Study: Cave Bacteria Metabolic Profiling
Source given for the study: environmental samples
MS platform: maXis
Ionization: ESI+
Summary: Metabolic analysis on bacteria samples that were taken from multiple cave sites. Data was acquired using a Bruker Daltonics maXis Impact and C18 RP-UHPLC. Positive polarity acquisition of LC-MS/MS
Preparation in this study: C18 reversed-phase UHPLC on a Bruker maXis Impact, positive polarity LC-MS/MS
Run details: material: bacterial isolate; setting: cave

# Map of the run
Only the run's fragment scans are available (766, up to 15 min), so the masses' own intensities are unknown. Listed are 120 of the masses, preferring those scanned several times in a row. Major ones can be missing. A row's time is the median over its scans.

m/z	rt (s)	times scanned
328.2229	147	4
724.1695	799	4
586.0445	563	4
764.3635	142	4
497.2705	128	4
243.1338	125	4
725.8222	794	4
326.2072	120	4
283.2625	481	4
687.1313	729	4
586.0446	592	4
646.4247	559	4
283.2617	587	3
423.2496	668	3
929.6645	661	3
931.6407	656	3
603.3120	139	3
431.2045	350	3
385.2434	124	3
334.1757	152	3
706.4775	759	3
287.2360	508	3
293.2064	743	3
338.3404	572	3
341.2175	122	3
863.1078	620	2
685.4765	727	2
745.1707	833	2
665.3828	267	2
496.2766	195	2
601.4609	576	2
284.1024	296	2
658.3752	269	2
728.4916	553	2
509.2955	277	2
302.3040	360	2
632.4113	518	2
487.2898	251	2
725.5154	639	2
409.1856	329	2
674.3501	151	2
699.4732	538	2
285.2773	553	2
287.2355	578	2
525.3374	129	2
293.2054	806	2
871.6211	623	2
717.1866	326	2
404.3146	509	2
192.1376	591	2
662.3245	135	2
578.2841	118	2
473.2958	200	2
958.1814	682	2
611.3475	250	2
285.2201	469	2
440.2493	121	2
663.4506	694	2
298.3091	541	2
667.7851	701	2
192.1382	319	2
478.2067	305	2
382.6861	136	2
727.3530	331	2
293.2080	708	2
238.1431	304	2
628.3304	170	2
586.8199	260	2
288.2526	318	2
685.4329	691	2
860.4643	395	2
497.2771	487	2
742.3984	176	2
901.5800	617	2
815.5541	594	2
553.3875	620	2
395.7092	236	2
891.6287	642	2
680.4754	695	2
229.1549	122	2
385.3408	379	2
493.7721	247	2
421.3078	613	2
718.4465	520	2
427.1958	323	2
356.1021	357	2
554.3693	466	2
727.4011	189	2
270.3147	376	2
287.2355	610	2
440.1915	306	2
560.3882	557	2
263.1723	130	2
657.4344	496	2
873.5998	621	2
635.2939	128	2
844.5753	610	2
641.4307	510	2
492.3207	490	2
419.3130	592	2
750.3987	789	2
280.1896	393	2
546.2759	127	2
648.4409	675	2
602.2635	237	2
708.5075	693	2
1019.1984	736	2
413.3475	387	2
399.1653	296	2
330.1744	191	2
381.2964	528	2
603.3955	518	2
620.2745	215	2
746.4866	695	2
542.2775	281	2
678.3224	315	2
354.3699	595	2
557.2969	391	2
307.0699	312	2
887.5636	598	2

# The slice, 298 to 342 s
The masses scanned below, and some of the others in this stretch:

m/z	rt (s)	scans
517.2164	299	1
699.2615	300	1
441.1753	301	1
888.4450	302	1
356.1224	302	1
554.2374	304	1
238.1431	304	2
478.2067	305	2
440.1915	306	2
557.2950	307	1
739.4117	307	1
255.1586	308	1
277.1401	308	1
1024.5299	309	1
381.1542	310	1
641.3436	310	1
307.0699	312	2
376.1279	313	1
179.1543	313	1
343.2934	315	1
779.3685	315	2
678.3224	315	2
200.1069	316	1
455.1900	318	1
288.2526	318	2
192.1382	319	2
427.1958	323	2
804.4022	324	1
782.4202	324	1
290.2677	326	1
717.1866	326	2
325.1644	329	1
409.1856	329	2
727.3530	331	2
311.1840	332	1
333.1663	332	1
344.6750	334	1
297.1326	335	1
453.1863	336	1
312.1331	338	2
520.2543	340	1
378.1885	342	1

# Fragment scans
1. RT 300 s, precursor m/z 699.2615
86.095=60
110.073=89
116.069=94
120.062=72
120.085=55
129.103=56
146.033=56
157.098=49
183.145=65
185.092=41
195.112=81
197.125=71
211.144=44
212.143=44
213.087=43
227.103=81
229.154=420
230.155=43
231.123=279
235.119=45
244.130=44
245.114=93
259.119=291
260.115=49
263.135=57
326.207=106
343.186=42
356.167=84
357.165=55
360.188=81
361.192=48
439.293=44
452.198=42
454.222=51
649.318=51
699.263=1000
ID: Fragments with one fitting formula: 116.069 C5H10NO2+, 86.095 C5H12N+.

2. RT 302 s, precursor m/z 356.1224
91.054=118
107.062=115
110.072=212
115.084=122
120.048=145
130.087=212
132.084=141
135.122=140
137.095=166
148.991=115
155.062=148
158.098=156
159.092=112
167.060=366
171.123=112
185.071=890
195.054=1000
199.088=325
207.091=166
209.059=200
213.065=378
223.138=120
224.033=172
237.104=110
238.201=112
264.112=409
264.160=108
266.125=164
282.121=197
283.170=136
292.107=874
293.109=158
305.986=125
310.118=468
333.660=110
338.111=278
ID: Likely formula C18H17N3O5 ([M+H]+, ion C18H18N3O5+). A better scan would help confirm this. Confidence 0.87.
Possible structures for C18H17N3O5 [M+H]+ (probability):
- CC(C)C(NC(=O)c1nc(C(=O)O)cc2c1[nH]c1ccccc12)C(=O)O (in silico) (0.17)
- something else (0.83)
Assigned peaks:
- 338.111: C18H16N3O4+ (loss of H2O)
- 310.118: C17H16N3O3+ (loss of CH2O2)
- 292.107: C17H14N3O2+ (loss of CH2O2 + H2O)
- 264.112: C16H14N3O+ (loss of C2H4O4)
- 237.104: C15H13N2O+
- 213.065: C12H9N2O2+
- 209.059: C14H9O2+
- 207.091: C14H11N2+
- 199.088: C12H11N2O+
- 195.054: C12H7N2O+
- 185.071: C11H9N2O+
- 167.060: C11H7N2+
- 159.092: C10H11N2+
- 158.098: C11H12N+
- 155.062: C10H7N2+
- 130.087: C6H12NO2+
- 110.072: C5H8N3+
- 107.062: C6H7N2+
- 91.054: C7H7+

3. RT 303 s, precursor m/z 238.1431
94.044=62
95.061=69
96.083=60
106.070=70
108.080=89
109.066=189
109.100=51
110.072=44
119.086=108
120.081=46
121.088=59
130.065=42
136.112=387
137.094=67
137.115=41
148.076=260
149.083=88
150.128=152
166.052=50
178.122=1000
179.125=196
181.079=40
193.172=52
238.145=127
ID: Likely formula C13H19NO3 ([M+H]+, ion C13H20NO3+). Confidence 0.79.
Assigned peaks:
- 238.145: precursor
- 178.122: C11H16NO+ (loss of C2H4O2)
- 150.128: C10H16N+ (loss of C3H4O3)
- 148.076: C9H10NO+ (loss of C4H10O2)
- 136.112: C9H14N+
- 130.065: C9H8N+
- 120.081: C8H10N+
- 119.086: C9H11+
- 109.100: C8H13+
- 109.066: C7H9O+
- 108.080: C7H10N+

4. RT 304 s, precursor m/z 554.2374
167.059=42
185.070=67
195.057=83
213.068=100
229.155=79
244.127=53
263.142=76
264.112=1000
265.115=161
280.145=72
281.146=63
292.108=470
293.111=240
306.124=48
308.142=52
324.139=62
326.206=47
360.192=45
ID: Ion formula probably C31H32N5O5+. Confidence 0.53.
Assigned peaks:
- 324.139: C23H18NO+
- 306.124: C18H16N3O2+
- 293.111: C14H17N2O5+
- 292.108: C17H14N3O2+
- 280.145: C17H18N3O+
- 263.142: C19H19O+
- 244.127: C10H18N3O4+
- 229.155: C11H21N2O3+
- 195.057: C12H7N2O+
- 185.070: C11H9N2O+

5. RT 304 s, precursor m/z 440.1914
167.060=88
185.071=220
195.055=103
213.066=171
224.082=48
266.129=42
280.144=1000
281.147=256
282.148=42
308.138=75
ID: Likely formula C22H25N5O5 ([M+H]+, ion C22H26N5O5+). Confidence 0.79.
Possible structures for C22H25N5O5 [M+H]+ (probability):
- CC(C)CC(NC(=O)c1cc2c(cn1)[nH]c1ccccc12)C(=O)NC(CC(N)=O)C(=O)O (in silico) (0.18)
- something else (0.82)
Assigned peaks:
- 280.144: C17H18N3O+
- 266.129: C16H16N3O+
- 224.082: C13H10N3O+
- 213.066: C12H9N2O2+
- 195.055: C12H7N2O+
- 185.071: C11H9N2O+
- 167.060: C11H7N2+

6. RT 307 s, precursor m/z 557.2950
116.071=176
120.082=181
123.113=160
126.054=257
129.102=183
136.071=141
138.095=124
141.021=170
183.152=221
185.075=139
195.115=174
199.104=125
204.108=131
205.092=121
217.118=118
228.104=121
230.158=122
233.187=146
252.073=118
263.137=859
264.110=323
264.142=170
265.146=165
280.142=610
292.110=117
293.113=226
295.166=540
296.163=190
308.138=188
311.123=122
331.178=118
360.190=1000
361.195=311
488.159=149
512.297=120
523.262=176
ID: Neutral losses: C12H20O10 to 233.187. Fragments with one fitting formula: 116.071 C5H10NO2+.

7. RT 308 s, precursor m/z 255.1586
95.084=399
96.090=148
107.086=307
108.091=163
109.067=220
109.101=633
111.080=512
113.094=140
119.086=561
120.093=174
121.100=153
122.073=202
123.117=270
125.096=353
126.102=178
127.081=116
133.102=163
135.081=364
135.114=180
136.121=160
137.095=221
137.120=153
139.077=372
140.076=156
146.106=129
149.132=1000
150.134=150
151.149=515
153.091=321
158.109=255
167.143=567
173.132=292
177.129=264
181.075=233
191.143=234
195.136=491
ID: Neutral losses: C2H4O2 to 195.136, CH2O2 + H2O to 191.143, C5H8O4 to 123.117, C6H10O4 to 109.101.

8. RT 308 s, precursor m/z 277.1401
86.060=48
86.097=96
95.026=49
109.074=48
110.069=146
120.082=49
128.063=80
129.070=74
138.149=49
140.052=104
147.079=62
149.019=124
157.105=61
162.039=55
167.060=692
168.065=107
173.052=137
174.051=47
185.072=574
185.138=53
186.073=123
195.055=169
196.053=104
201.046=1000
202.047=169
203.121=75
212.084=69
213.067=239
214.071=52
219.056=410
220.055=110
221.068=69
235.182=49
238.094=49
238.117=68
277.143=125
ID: Ion formula probably C14H22NaO4+. Another ion of the same compound would help confirm this. Much of the strong signal is not assigned to this ion.

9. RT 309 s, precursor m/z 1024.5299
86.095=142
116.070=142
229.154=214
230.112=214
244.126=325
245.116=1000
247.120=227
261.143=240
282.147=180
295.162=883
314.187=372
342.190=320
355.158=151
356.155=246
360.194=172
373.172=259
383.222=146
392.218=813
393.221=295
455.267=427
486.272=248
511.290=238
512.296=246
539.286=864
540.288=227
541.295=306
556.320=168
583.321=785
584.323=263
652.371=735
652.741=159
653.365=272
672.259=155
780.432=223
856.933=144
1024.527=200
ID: Fragments with one fitting formula: 116.070 C5H10NO2+, 86.095 C5H12N+.

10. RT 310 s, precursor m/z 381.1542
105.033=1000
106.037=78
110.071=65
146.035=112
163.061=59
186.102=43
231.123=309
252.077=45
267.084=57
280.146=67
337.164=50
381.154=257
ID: Ion formula probably C17H26NaO8+. The call may need more than this one scan. Confidence 0.60.
Assigned peaks:
- 381.154: precursor
- 337.164: C16H26NaO6+ (loss of CO2)
- 163.061: C6H11O5+
- 105.033: C7H5O+

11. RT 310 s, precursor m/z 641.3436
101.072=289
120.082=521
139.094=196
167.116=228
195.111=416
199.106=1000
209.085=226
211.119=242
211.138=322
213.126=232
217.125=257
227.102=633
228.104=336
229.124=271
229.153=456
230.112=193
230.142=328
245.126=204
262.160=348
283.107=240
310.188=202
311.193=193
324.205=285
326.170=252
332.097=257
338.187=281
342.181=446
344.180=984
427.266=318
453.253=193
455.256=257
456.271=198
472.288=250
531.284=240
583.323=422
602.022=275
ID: Fragments with one fitting formula: 101.072 C4H9N2O+.

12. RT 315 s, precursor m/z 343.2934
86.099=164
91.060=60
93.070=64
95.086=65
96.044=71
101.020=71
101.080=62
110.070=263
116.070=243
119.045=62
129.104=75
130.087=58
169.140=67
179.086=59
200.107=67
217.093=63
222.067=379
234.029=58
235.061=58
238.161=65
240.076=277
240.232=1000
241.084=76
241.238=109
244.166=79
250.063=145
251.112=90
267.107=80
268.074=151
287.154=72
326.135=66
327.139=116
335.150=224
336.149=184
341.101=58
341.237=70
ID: Ion formula probably C19H39N2O3+. Much of the strong signal is not assigned to this ion.

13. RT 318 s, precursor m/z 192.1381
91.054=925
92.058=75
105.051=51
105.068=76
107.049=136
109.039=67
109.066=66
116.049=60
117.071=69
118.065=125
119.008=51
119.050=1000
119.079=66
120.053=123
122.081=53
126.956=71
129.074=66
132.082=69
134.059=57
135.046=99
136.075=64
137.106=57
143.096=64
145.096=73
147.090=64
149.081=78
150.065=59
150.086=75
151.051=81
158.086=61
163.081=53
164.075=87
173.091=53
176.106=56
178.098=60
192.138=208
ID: Likely formula C12H17NO ([M+H]+, ion C12H18NO+). A better scan would help confirm this. Confidence 0.90.
Possible structures for C12H17NO [M+H]+ (probability):
- DEET, CCN(CC)C(=O)c1cccc(C)c1 (0.21)
- something else (0.79)
Assigned peaks:
- 192.138: precursor
- 176.106: C11H14NO+ (loss of CH4)
- 136.075: C8H10NO+ (loss of C4H8)
- 134.059: C8H8NO+ (loss of C4H10)
- 132.082: C9H10N+ (loss of C3H8O)
- 119.050: C8H7O+ (loss of C4H11N)
- 118.065: C8H8N+ (loss of C4H10O)
- 117.071: C9H9+ (loss of C3H9NO)
- 109.066: C7H9O+ (loss of C5H9N)
- 107.049: C7H7O+ (loss of C5H11N)
- 91.054: C7H7+

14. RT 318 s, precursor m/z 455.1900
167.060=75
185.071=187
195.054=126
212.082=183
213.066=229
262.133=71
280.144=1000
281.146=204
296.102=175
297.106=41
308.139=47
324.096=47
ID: Ion formula probably C23H27N4O6+. Confidence 0.53.
Assigned peaks:
- 324.096: C17H14N3O4+
- 308.139: C18H18N3O2+
- 296.102: C16H14N3O3+
- 280.144: C17H18N3O+
- 262.133: C17H16N3+
- 213.066: C12H9N2O2+
- 212.082: C12H10N3O+
- 195.054: C12H7N2O+
- 185.071: C11H9N2O+
- 167.060: C11H7N2+

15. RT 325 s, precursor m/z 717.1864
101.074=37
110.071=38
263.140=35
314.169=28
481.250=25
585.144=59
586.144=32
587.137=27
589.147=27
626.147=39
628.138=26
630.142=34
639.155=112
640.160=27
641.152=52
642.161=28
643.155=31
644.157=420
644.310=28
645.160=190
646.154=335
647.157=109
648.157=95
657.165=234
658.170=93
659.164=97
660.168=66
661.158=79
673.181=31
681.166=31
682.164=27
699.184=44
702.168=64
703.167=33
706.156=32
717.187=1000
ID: Neutral losses: C2H4O2 to 657.165, C5H8O4 to 585.144. Tentative formulas, best first: C43H29N2O9+, score 0.10.

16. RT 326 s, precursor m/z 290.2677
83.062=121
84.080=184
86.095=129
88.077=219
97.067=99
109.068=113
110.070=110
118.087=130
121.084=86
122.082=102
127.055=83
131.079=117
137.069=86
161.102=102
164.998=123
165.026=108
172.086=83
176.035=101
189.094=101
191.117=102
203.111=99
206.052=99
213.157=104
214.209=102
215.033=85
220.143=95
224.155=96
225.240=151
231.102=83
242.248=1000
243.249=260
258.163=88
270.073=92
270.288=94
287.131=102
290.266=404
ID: Ion formula probably C16H36NO3+.

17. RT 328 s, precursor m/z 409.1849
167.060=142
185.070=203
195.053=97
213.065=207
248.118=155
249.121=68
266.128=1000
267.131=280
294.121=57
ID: Tentatively CC(C)C(NC(=O)c1cc2c(cn1)[nH]c1ccccc12)C(=O)N1CCCC1C(=O)O or a related isomer (C22H24N4O4, [M+H]+). Confidence 0.61.
Assigned peaks:
- 294.121: C17H16N3O2+
- 266.128: C16H16N3O+
- 248.118: C16H14N3+
- 213.065: C12H9N2O2+
- 185.070: C11H9N2O+
- 167.060: C11H7N2+

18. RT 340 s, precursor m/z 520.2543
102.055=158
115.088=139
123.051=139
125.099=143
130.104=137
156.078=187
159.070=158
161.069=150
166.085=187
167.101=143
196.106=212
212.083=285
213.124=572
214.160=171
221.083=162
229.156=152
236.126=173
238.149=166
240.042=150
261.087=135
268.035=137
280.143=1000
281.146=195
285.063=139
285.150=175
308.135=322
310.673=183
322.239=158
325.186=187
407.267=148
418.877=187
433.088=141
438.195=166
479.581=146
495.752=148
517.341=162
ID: Fragments with one fitting formula: 115.088 C5H11N2O+, 102.055 C4H8NO2+.

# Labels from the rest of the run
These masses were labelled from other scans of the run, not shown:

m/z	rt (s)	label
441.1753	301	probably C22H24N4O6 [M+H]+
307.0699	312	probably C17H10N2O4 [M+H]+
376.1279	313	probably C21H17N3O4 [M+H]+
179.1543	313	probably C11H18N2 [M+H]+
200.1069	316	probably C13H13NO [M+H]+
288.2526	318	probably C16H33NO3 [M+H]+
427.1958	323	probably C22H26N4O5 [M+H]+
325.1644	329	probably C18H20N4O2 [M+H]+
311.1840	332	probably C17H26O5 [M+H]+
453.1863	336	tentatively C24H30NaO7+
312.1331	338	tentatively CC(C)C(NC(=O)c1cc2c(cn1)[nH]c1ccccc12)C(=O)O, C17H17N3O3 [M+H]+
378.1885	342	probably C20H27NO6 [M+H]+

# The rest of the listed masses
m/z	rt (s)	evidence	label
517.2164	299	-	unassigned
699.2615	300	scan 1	unassigned
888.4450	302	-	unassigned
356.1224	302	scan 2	probably C18H17N3O5 [M+H]+
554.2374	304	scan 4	tentatively C31H32N5O5+
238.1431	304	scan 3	probably C13H19NO3 [M+H]+
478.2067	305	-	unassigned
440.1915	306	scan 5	probably C22H25N5O5 [M+H]+
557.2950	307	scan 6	unassigned
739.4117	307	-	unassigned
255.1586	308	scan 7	unassigned
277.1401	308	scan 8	tentatively C14H22NaO4+ (the spectrum may be mixed)
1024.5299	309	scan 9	unassigned
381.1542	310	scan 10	tentatively C17H26NaO8+
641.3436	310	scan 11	unassigned
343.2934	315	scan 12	tentatively C19H39N2O3+ (the spectrum may be mixed)
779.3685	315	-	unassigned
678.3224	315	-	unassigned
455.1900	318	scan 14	tentatively C23H27N4O6+
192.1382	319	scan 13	probably C12H17NO [M+H]+
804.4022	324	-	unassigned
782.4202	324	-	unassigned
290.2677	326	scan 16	tentatively C16H36NO3+
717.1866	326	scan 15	unassigned
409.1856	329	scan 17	tentatively CC(C)C(NC(=O)c1cc2c(cn1)[nH]c1ccccc12)C(=O)N1CCCC1C(=O)O or an isomer, C22H24N4O4 [M+H]+
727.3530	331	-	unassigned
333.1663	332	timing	probably [M+Na]+ of the molecule that gives 311.1840 (C17H26O5)
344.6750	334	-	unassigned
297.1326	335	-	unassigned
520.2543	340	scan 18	unassigned

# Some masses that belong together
- At 332 s, 2 masses probably come from one molecule, C17H26O5: 311.1840 [M+H]+ and 333.1663 [M+Na]+.